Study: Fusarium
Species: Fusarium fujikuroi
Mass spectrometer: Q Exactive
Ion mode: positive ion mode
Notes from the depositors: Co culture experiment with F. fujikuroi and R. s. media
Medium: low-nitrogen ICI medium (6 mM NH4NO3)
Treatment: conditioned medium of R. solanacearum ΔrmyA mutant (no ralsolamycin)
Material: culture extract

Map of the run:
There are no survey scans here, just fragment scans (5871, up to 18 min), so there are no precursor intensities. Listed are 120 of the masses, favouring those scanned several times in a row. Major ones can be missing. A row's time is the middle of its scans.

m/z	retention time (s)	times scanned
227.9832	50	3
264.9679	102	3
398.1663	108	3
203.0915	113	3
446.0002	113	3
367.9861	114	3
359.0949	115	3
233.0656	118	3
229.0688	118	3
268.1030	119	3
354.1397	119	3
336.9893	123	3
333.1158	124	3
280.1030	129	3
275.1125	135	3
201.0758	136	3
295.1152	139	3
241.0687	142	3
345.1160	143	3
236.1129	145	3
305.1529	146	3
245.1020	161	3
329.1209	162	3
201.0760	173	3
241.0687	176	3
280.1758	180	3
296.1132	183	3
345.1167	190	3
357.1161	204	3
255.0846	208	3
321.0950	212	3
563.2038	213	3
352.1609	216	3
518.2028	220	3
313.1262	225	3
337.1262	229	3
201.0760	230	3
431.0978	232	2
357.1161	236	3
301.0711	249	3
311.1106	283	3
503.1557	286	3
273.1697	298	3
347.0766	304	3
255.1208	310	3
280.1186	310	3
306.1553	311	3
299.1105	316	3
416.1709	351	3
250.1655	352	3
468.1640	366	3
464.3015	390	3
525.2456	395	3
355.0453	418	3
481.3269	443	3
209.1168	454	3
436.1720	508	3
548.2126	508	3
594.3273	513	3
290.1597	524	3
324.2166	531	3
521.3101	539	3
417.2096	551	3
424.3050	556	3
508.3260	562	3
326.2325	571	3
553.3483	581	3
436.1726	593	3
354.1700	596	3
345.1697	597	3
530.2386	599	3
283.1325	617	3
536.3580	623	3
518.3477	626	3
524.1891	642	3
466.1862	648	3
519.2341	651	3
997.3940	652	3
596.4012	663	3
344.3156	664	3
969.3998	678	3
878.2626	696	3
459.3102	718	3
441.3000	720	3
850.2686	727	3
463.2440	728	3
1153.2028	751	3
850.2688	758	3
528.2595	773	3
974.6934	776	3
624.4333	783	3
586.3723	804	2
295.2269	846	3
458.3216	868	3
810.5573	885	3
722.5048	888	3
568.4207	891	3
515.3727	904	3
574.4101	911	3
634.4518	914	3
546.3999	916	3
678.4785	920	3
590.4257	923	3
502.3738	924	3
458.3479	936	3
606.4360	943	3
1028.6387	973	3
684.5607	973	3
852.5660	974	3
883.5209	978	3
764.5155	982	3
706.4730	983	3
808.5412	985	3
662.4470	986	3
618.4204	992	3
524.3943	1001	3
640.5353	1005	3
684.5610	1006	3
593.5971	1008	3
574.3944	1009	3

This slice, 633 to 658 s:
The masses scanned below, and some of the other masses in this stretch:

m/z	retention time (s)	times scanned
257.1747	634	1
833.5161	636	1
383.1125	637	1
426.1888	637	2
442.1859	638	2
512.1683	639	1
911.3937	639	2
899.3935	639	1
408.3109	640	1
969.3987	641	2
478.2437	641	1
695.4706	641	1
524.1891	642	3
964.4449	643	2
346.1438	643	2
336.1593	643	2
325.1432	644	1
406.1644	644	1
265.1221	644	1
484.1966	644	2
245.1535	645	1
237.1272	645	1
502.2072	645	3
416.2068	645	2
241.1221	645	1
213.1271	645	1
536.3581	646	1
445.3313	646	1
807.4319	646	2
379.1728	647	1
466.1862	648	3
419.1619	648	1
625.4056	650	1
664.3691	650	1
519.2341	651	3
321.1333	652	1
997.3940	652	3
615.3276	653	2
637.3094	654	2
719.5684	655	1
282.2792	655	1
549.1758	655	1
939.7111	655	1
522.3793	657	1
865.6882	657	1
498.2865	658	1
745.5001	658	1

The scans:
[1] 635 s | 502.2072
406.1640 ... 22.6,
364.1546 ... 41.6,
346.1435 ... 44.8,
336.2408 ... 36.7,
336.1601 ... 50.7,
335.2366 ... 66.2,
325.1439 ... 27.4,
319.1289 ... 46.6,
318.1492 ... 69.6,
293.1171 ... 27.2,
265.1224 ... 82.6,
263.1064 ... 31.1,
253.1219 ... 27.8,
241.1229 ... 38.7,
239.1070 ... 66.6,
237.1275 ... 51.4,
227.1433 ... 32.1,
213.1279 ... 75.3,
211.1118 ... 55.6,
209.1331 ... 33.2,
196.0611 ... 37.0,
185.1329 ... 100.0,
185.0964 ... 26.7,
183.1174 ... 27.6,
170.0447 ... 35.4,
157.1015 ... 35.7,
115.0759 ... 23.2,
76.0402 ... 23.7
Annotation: Ion C26H32NO9+, likely [M+H]+ of C26H31NO9; structure open. Estimated probability 0.94.
Assigned peaks:
  406.1640 C21H26O8+•
  364.1546 C22H22NO4+
  346.1435 C19H22O6+•
  336.1601 C21H22NO3+
  325.1439 C20H21O4+
  319.1289 C13H21NO8+•
  318.1492 C21H20NO2+
  293.1171 C19H17O3+
  265.1224 C18H17O2+
  263.1064 C18H15O2+
  241.1229 C16H17O2+
  239.1070 C16H15O2+
  237.1275 C17H17O+
  227.1433 C16H19O+
  213.1279 C15H17O+
  211.1118 C15H15O+
  209.1331 C16H17+
  196.0611 C9H10NO4+
  185.1329 C14H17+
  185.0964 C13H13O+
  183.1174 C14H15+
  170.0447 C7H8NO4+
  157.1015 C12H13+
  115.0759 C6H11O2+
  76.0402 C2H6NO2+

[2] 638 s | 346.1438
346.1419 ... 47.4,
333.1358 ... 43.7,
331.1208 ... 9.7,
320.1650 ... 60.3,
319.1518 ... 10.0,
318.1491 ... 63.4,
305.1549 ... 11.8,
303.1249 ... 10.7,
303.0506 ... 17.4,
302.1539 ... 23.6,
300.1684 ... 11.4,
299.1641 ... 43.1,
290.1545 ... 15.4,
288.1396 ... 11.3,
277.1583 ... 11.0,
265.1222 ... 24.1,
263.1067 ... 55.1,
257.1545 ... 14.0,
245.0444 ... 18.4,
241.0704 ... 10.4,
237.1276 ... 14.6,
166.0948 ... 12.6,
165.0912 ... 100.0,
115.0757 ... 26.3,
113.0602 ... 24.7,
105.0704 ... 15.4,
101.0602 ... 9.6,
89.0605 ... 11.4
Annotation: Composition C22H20NO3+; not identified further. Another ion of the same compound would help confirm this. Estimated probability 0.94.
Assigned peaks:
  346.1419 C22H20NO3+ (precursor)
  333.1358 C21H19NO3+•
  318.1491 C21H20NO2+
  302.1539 C21H20NO+
  290.1545 C20H20NO+
  288.1396 C20H18NO+
  265.1222 C18H17O2+
  263.1067 C18H15O2+
  237.1276 C17H17O+
  165.0912 C10H13O2+
  115.0757 C6H11O2+
  113.0602 C6H9O2+
  105.0704 C8H9+
  101.0602 C5H9O2+

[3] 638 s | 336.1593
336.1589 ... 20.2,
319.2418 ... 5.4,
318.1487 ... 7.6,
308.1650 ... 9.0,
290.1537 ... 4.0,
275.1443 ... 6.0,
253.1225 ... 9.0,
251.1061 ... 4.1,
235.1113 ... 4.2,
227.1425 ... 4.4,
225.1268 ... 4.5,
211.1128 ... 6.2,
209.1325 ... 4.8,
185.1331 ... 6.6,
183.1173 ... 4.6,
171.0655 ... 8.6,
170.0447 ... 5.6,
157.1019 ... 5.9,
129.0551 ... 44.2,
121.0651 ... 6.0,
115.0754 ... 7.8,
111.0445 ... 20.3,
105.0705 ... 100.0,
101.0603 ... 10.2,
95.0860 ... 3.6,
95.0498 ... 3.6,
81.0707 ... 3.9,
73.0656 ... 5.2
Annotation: Composition C21H22NO3+; not identified further. Estimated probability 0.98.
Assigned peaks:
  336.1589 C21H22NO3+ (precursor)
  318.1487 C21H20NO2+
  308.1650 C20H22NO2+
  290.1537 C20H20NO+
  275.1443 C20H19O+
  253.1225 C17H17O2+
  211.1128 C15H15O+
  209.1325 C16H17+
  185.1331 C14H17+
  183.1173 C14H15+
  157.1019 C12H13+
  129.0551 C6H9O3+
  121.0651 C8H9O+
  115.0754 C6H11O2+
  111.0445 C6H7O2+
  105.0705 C8H9+
  101.0603 C5H9O2+
  73.0656 C4H9O+

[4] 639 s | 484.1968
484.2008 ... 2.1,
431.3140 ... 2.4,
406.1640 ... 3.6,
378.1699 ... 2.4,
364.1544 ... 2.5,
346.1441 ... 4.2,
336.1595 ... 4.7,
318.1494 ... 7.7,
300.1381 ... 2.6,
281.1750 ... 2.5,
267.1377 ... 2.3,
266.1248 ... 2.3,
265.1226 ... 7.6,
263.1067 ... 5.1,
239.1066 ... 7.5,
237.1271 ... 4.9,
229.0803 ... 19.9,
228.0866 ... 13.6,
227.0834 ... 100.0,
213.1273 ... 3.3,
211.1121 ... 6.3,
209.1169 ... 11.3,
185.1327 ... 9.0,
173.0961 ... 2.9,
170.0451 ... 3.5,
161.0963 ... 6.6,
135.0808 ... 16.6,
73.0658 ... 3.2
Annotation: Ion C26H30NO8+, likely [M+H]+ of C26H29NO8; structure open.

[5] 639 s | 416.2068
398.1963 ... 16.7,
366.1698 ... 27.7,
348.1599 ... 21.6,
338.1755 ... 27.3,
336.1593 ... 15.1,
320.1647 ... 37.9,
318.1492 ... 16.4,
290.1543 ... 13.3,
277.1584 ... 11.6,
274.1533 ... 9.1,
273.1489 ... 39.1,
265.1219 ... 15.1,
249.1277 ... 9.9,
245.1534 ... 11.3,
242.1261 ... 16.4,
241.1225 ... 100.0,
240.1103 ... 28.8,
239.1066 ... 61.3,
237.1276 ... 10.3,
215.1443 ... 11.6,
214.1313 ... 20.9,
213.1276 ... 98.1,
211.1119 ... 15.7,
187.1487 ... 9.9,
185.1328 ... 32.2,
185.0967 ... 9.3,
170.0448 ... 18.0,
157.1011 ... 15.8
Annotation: Tentatively CC=C(C=C(C)C=C(C)C=CC=C(C)C(=O)C1C(=O)NC2(O)CCOC12)C(=O)OC or a related isomer (C23H29NO6, [M+H]+). Estimated probability 0.51.
Candidates for C23H29NO6 [M+H]+, with the chance of each:
  CC=C(C=C(C)C=C(C)C=CC=C(C)C(=O)C1C(=O)NC2(O)CCOC12)C(=O)OC, p=0.41
  other, p=0.59
Assigned peaks:
  398.1963 C23H28NO5+
  366.1698 C22H24NO4+
  348.1599 C22H22NO3+
  338.1755 C21H24NO3+
  336.1593 C21H22NO3+
  320.1647 C21H22NO2+
  318.1492 C21H20NO2+
  290.1543 C20H20NO+
  273.1489 C17H21O3+
  249.1277 C18H17O+
  245.1534 C16H21O2+
  241.1225 C16H17O2+
  239.1066 C16H15O2+
  237.1276 C17H17O+
  215.1443 C15H19O+
  213.1276 C15H17O+
  211.1119 C15H15O+
  187.1487 C14H19+
  185.1328 C14H17+
  185.0967 C13H13O+
  170.0448 C7H8NO4+
  157.1011 C12H13+

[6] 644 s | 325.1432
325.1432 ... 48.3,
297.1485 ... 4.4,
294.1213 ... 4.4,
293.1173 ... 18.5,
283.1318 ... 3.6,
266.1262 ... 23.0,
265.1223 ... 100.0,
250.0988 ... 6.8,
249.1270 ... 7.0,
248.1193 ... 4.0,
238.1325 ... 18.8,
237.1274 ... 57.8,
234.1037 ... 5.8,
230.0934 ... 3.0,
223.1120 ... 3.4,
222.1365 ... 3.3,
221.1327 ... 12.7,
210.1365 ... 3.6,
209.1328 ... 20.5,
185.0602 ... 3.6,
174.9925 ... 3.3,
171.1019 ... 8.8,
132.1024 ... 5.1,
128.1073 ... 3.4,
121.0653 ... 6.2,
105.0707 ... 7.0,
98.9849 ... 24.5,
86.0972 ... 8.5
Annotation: Tentative composition C20H21O4+. Estimated probability 0.79.
Assigned peaks:
  325.1432 C20H21O4+ (precursor)
  297.1485 C19H21O3+
  293.1173 C19H17O3+
  265.1223 C18H17O2+
  237.1274 C17H17O+
  221.1327 C17H17+
  209.1328 C16H17+
  171.1019 C9H15O3+
  121.0653 C8H9O+
  105.0707 C8H9+

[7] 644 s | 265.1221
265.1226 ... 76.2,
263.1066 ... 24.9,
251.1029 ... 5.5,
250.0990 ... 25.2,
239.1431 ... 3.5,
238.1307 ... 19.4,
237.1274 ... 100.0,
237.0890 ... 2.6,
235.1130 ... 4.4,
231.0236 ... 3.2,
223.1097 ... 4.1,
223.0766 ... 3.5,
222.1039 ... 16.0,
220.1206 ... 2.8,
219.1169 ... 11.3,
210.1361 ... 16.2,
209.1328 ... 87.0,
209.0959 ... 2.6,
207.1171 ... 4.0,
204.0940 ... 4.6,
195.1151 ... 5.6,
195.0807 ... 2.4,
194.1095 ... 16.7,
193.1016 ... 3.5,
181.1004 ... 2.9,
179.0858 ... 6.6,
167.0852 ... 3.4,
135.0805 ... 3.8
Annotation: Composition C18H17O2+; not identified further. Estimated probability 0.98.
Assigned peaks:
  265.1226 C18H17O2+ (precursor)
  250.0990 C17H14O2+•
  237.1274 C17H17O+
  235.1130 C17H15O+
  222.1039 C16H14O+•
  219.1169 C17H15+
  209.1328 C16H17+
  194.1095 C15H14+•
  179.0858 C14H11+

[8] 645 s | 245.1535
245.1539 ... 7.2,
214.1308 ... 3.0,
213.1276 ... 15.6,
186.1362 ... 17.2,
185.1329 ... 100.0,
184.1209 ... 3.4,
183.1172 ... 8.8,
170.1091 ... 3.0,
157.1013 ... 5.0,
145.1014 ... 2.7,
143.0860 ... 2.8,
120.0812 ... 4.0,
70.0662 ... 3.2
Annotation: Composition C16H21O2+; not identified further. Estimated probability 1.00.
Assigned peaks:
  245.1539 C16H21O2+ (precursor)
  213.1276 C15H17O+
  185.1329 C14H17+
  183.1172 C14H15+
  157.1013 C12H13+

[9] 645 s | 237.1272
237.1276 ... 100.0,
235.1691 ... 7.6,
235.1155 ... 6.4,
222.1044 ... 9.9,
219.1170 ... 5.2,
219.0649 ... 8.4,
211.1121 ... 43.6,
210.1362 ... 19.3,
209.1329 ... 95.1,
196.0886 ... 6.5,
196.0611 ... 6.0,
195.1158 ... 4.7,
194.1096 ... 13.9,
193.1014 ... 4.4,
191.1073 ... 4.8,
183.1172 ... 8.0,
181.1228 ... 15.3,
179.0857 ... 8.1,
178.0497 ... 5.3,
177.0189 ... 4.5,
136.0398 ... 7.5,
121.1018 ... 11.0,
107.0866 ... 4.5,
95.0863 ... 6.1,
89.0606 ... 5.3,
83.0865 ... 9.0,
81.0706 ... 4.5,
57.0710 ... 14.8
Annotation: Tentative composition C17H17O+. Estimated probability 0.80.
Assigned peaks:
  237.1276 C17H17O+ (precursor)
  222.1044 C16H14O+•
  219.1170 C17H15+
  211.1121 C15H15O+
  209.1329 C16H17+
  194.1096 C15H14+•
  193.1014 C15H13+
  183.1172 C14H15+
  179.0857 C14H11+
  121.1018 C9H13+
  107.0866 C8H11+
  95.0863 C7H11+
  83.0865 C6H11+
  81.0706 C6H9+
  57.0710 C4H9+

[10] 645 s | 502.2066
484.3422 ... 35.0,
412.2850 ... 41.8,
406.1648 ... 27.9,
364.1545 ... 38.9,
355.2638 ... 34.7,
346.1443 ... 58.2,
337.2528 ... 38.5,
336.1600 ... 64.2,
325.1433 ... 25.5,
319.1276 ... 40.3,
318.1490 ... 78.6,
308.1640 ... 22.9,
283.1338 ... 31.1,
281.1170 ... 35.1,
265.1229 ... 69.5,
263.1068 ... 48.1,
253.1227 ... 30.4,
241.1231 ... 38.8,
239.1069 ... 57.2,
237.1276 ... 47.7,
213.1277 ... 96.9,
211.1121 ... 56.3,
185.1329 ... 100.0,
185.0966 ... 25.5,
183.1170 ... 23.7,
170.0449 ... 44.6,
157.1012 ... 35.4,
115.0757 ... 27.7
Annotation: Ion C26H32NO9+, likely [M+H]+ of C26H31NO9; structure open. Estimated probability 0.95.
Assigned peaks:
  406.1648 C24H24NO5+
  364.1545 C22H22NO4+
  336.1600 C21H22NO3+
  325.1433 C20H21O4+
  319.1276 C13H21NO8+•
  318.1490 C21H20NO2+
  308.1640 C17H24O5+•
  283.1338 C18H19O3+
  281.1170 C18H17O3+
  265.1229 C18H17O2+
  263.1068 C18H15O2+
  253.1227 C17H17O2+
  241.1231 C16H17O2+
  239.1069 C16H15O2+
  237.1276 C17H17O+
  213.1277 C15H17O+
  211.1121 C15H15O+
  185.1329 C14H17+
  185.0966 C13H13O+
  183.1170 C14H15+
  170.0449 C7H8NO4+
  157.1012 C12H13+
  115.0757 C6H11O2+

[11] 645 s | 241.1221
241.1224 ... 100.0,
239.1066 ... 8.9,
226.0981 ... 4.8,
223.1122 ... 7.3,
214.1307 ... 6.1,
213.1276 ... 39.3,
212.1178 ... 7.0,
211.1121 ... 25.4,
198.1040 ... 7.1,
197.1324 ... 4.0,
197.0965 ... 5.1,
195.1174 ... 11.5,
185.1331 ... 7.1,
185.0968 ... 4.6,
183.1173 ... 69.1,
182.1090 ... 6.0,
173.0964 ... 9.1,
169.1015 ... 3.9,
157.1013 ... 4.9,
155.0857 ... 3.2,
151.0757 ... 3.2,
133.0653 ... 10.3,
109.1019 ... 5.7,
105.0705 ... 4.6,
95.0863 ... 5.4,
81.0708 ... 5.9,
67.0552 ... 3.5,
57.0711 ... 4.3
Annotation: Composition C16H17O2+; not identified further. Estimated probability 0.99.
Assigned peaks:
  241.1224 C16H17O2+ (precursor)
  223.1122 C16H15O+
  213.1276 C15H17O+
  211.1121 C15H15O+
  198.1040 C14H14O+•
  197.1324 C15H17+
  197.0965 C14H13O+
  195.1174 C15H15+
  185.1331 C14H17+
  185.0968 C13H13O+
  183.1173 C14H15+
  173.0964 C12H13O+
  169.1015 C13H13+
  157.1013 C12H13+
  155.0857 C12H11+
  151.0757 C9H11O2+
  133.0653 C9H9O+
  109.1019 C8H13+
  105.0705 C8H9+
  95.0863 C7H11+
  81.0708 C6H9+
  67.0552 C5H7+

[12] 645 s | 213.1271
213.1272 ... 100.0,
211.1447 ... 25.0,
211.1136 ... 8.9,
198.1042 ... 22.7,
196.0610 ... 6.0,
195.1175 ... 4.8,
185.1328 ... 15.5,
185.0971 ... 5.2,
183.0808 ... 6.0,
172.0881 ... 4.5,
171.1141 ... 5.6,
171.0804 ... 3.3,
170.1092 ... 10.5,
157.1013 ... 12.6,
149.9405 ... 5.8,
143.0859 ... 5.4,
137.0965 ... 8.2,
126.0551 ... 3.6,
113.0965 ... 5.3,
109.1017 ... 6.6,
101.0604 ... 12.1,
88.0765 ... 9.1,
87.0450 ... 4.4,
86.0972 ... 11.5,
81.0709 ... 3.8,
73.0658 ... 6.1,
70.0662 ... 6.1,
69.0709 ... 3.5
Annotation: Losses from the precursor: H2O to 195.1175, CO to 185.1328, C2H4 to 185.0971, C3H6 to 171.0804. Low-mass fragments fit 157.1013 C12H13+, 143.0859 C11H11+, 137.0965 C9H13O+, 113.0965 C7H13O+, 109.1017 C8H13+, 81.0709 C6H9+, 73.0658 C4H9O+, 69.0709 C5H9+.

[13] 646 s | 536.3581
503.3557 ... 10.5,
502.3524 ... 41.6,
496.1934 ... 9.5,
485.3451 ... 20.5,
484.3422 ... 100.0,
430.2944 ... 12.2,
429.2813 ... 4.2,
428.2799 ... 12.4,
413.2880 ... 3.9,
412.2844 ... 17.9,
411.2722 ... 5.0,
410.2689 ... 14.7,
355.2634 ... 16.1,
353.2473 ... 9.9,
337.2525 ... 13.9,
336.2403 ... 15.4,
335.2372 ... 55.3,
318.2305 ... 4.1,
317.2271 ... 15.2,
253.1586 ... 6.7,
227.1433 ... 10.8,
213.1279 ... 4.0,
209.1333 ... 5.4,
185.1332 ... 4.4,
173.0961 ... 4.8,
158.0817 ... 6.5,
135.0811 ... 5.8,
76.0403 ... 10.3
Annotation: Low-mass fragments fit 158.0817 C7H12NO3+, 135.0811 C9H11O+, 76.0403 C2H6NO2+.

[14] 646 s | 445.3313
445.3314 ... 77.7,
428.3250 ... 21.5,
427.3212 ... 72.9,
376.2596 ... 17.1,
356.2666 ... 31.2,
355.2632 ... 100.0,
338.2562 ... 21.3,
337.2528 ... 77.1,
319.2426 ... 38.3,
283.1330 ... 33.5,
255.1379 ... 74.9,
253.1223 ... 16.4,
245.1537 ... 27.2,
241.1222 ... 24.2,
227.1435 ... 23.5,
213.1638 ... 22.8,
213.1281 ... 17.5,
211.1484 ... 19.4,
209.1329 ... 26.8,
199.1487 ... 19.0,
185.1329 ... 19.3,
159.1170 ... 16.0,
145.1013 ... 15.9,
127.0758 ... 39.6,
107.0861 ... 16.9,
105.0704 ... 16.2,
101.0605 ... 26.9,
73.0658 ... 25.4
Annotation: Composition C28H45O4+; not identified further. Estimated probability 0.96. Likely class: Steroids and steroid derivatives.
Assigned peaks:
  445.3314 C28H45O4+ (precursor)
  427.3212 C28H43O3+
  355.2632 C24H35O2+
  245.1537 C16H21O2+
  241.1222 C16H17O2+
  227.1435 C16H19O+
  213.1638 C16H21+
  213.1281 C15H17O+
  211.1484 C16H19+
  209.1329 C16H17+
  199.1487 C15H19+
  185.1329 C14H17+
  159.1170 C12H15+
  145.1013 C11H13+
  127.0758 C7H11O2+
  107.0861 C8H11+
  105.0704 C8H9+
  101.0605 C5H9O2+
  73.0658 C4H9O+

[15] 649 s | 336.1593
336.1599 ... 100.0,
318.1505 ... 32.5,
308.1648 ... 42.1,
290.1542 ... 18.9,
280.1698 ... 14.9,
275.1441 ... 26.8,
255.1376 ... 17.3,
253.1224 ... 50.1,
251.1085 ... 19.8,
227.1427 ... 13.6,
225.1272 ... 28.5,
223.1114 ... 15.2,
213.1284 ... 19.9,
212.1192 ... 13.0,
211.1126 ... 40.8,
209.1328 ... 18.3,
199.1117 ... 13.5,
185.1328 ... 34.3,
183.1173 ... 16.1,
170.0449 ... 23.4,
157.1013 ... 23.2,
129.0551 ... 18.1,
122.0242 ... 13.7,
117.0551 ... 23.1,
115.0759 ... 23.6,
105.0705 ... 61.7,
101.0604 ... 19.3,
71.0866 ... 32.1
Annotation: Composition C21H22NO3+; not identified further. Estimated probability 0.98.
Assigned peaks:
  336.1599 C21H22NO3+ (precursor)
  318.1505 C21H20NO2+
  308.1648 C20H22NO2+
  290.1542 C20H20NO+
  280.1698 C19H22NO+
  275.1441 C20H19O+
  253.1224 C17H17O2+
  251.1085 C17H15O2+
  213.1284 C15H17O+
  211.1126 C15H15O+
  209.1328 C16H17+
  199.1117 C14H15O+
  185.1328 C14H17+
  183.1173 C14H15+
  157.1013 C12H13+
  129.0551 C6H9O3+
  122.0242 C6H4NO2+
  117.0551 C5H9O3+
  115.0759 C6H11O2+
  105.0705 C8H9+
  101.0604 C5H9O2+
  71.0866 C5H11+

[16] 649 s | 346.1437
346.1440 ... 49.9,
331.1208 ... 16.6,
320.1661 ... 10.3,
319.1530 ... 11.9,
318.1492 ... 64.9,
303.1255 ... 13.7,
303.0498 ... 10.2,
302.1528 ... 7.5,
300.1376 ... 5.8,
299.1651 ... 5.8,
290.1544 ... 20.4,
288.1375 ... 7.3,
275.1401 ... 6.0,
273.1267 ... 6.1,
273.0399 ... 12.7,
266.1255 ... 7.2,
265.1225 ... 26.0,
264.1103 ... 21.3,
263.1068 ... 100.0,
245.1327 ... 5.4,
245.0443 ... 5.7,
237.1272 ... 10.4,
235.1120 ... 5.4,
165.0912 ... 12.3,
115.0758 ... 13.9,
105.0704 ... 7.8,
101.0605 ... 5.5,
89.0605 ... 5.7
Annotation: Composition C22H20NO3+; not identified further. Another ion of the same compound would help confirm this. Estimated probability 0.95.
Assigned peaks:
  346.1440 C22H20NO3+ (precursor)
  331.1208 C21H17NO3+•
  318.1492 C21H20NO2+
  303.1255 C20H17NO2+•
  290.1544 C20H20NO+
  265.1225 C18H17O2+
  263.1068 C18H15O2+
  245.1327 C19H17+
  237.1272 C17H17O+
  235.1120 C17H15O+
  165.0912 C10H13O2+
  115.0758 C6H11O2+
  105.0704 C8H9+
  101.0605 C5H9O2+

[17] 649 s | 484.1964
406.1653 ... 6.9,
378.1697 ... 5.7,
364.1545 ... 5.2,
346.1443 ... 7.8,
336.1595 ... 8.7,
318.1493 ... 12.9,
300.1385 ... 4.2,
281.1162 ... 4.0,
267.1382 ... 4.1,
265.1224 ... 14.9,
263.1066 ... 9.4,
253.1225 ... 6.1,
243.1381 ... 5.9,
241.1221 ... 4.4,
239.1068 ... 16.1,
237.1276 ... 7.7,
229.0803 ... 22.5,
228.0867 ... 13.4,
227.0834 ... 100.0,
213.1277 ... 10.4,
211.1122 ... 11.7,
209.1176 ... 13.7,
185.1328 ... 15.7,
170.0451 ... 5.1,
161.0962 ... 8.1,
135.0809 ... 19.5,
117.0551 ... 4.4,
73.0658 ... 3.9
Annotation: Ion C26H30NO8+, likely [M+H]+ of C26H29NO8; structure open. Estimated probability 0.75.
Assigned peaks:
  406.1653 C24H24NO5+
  378.1697 C23H24NO4+
  364.1545 C22H22NO4+
  346.1443 C22H20NO3+
  336.1595 C21H22NO3+
  318.1493 C21H20NO2+
  300.1385 C21H18NO+
  267.1382 C18H19O2+
  265.1224 C18H17O2+
  263.1066 C18H15O2+
  253.1225 C17H17O2+
  243.1381 C16H19O2+
  241.1221 C16H17O2+
  239.1068 C16H15O2+
  237.1276 C17H17O+
  213.1277 C15H17O+
  211.1122 C15H15O+
  209.1176 C12H17O3+
  185.1328 C14H17+
  170.0451 C7H8NO4+
  161.0962 C11H13O+
  135.0809 C9H11O+
  117.0551 C5H9O3+

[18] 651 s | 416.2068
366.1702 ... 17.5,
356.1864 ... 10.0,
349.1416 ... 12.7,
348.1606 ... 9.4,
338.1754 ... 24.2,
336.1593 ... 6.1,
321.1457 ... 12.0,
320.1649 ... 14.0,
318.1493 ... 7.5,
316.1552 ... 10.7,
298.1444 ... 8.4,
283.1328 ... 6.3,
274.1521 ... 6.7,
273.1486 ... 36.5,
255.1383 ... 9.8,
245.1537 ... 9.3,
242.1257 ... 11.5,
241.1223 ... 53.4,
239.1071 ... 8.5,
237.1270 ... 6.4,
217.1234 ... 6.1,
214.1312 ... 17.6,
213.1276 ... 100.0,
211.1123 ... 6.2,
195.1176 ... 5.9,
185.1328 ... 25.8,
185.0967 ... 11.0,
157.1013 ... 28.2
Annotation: Tentatively CC=C(C=C(C)C=C(C)C=CC=C(C)C(=O)C1C(=O)NC2(O)CCOC12)C(=O)OC or a related isomer (C23H29NO6, [M+H]+). Estimated probability 0.51. Likely class: Prenol lipids.
Candidates for C23H29NO6 [M+H]+, with the chance of each:
  CC=C(C=C(C)C=C(C)C=CC=C(C)C(=O)C1C(=O)NC2(O)CCOC12)C(=O)OC, p=0.26
  other, p=0.74
Assigned peaks:
  366.1702 C22H24NO4+
  356.1864 C21H26NO4+
  348.1606 C22H22NO3+
  338.1754 C21H24NO3+
  336.1593 C21H22NO3+
  320.1649 C21H22NO2+
  318.1493 C21H20NO2+
  316.1552 C18H22NO4+
  298.1444 C18H20NO3+
  283.1328 C18H19O3+
  273.1486 C17H21O3+
  255.1383 C17H19O2+
  245.1537 C16H21O2+
  241.1223 C16H17O2+
  239.1071 C16H15O2+
  217.1234 C14H17O2+
  213.1276 C15H17O+
  211.1123 C15H15O+
  195.1176 C15H15+
  185.1328 C14H17+
  185.0967 C13H13O+
  157.1013 C12H13+

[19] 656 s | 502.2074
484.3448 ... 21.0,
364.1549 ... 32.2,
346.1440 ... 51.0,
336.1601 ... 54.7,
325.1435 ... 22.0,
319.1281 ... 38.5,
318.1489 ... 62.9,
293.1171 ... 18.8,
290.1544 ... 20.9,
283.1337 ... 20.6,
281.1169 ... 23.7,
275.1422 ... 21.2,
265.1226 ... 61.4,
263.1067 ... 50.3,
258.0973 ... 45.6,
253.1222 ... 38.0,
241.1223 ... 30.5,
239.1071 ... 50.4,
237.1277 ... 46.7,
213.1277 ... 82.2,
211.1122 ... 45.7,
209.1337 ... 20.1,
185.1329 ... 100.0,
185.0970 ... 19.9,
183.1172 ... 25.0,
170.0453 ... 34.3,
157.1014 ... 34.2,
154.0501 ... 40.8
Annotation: Ion C26H32NO9+, likely [M+H]+ of C26H31NO9; structure open. Estimated probability 0.95.
Assigned peaks:
  364.1549 C22H22NO4+
  346.1440 C19H22O6+•
  336.1601 C21H22NO3+
  325.1435 C20H21O4+
  319.1281 C13H21NO8+•
  318.1489 C21H20NO2+
  293.1171 C19H17O3+
  290.1544 C20H20NO+
  283.1337 C18H19O3+
  265.1226 C18H17O2+
  263.1067 C18H15O2+
  258.0973 C11H16NO6+
  253.1222 C17H17O2+
  241.1223 C16H17O2+
  239.1071 C16H15O2+
  237.1277 C17H17O+
  213.1277 C15H17O+
  211.1122 C15H15O+
  209.1337 C16H17+
  185.1329 C14H17+
  185.0970 C13H13O+
  183.1172 C14H15+
  170.0453 C7H8NO4+
  157.1014 C12H13+
  154.0501 C7H8NO3+

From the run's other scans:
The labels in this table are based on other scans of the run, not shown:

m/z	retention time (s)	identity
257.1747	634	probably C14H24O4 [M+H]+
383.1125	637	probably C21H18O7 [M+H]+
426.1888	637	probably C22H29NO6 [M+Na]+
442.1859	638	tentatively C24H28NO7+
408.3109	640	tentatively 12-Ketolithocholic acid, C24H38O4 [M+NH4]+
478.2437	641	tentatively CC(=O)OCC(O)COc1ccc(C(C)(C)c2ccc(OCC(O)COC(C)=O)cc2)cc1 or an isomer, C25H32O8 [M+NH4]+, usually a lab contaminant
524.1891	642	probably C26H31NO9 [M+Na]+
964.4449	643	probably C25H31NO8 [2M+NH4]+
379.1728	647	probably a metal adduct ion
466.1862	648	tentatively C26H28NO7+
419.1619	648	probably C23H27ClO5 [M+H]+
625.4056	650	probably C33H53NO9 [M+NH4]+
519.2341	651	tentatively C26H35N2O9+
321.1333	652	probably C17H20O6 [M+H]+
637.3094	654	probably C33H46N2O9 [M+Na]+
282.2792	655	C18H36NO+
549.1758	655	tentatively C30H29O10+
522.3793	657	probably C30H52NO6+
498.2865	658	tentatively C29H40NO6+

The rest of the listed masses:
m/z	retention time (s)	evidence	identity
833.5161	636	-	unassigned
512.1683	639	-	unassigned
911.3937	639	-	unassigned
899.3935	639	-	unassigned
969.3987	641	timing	probably [2M+Na]+ of the molecule that gives 964.4449 (C25H31NO8)
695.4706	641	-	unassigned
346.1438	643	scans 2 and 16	probably C22H20NO3+
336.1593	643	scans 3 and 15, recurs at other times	C21H22NO3+ (perhaps background, or a peak's tail)
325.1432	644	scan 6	tentatively C20H21O4+
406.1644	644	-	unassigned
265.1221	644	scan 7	C18H17O2+
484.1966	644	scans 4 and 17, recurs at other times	probably C26H29NO8 [M+H]+ (perhaps background, or a peak's tail)
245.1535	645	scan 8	C16H21O2+
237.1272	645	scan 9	tentatively C17H17O+
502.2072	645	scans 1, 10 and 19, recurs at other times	probably C26H31NO9 [M+H]+ (perhaps background, or a peak's tail)
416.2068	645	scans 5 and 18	tentatively CC=C(C=C(C)C=C(C)C=CC=C(C)C(=O)C1C(=O)NC2(O)CCOC12)C(=O)OC or an isomer, C23H29NO6 [M+H]+
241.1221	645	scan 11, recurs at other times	C16H17O2+ (perhaps background, or a peak's tail)
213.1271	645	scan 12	unassigned
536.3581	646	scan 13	unassigned
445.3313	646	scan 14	C28H45O4+
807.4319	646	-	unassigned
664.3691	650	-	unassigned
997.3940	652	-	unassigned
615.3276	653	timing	probably [M+H]+ of the molecule that gives 637.3094 (C33H46N2O9)
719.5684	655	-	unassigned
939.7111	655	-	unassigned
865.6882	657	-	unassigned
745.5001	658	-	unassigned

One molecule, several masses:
- At 643 s, 2 masses probably come from one molecule, C25H31NO8: 964.4449 [2M+NH4]+ and 969.3987 [2M+Na]+.
- At 654 s, 2 masses probably come from one molecule, C33H46N2O9: 637.3094 [M+Na]+ and 615.3276 [M+H]+.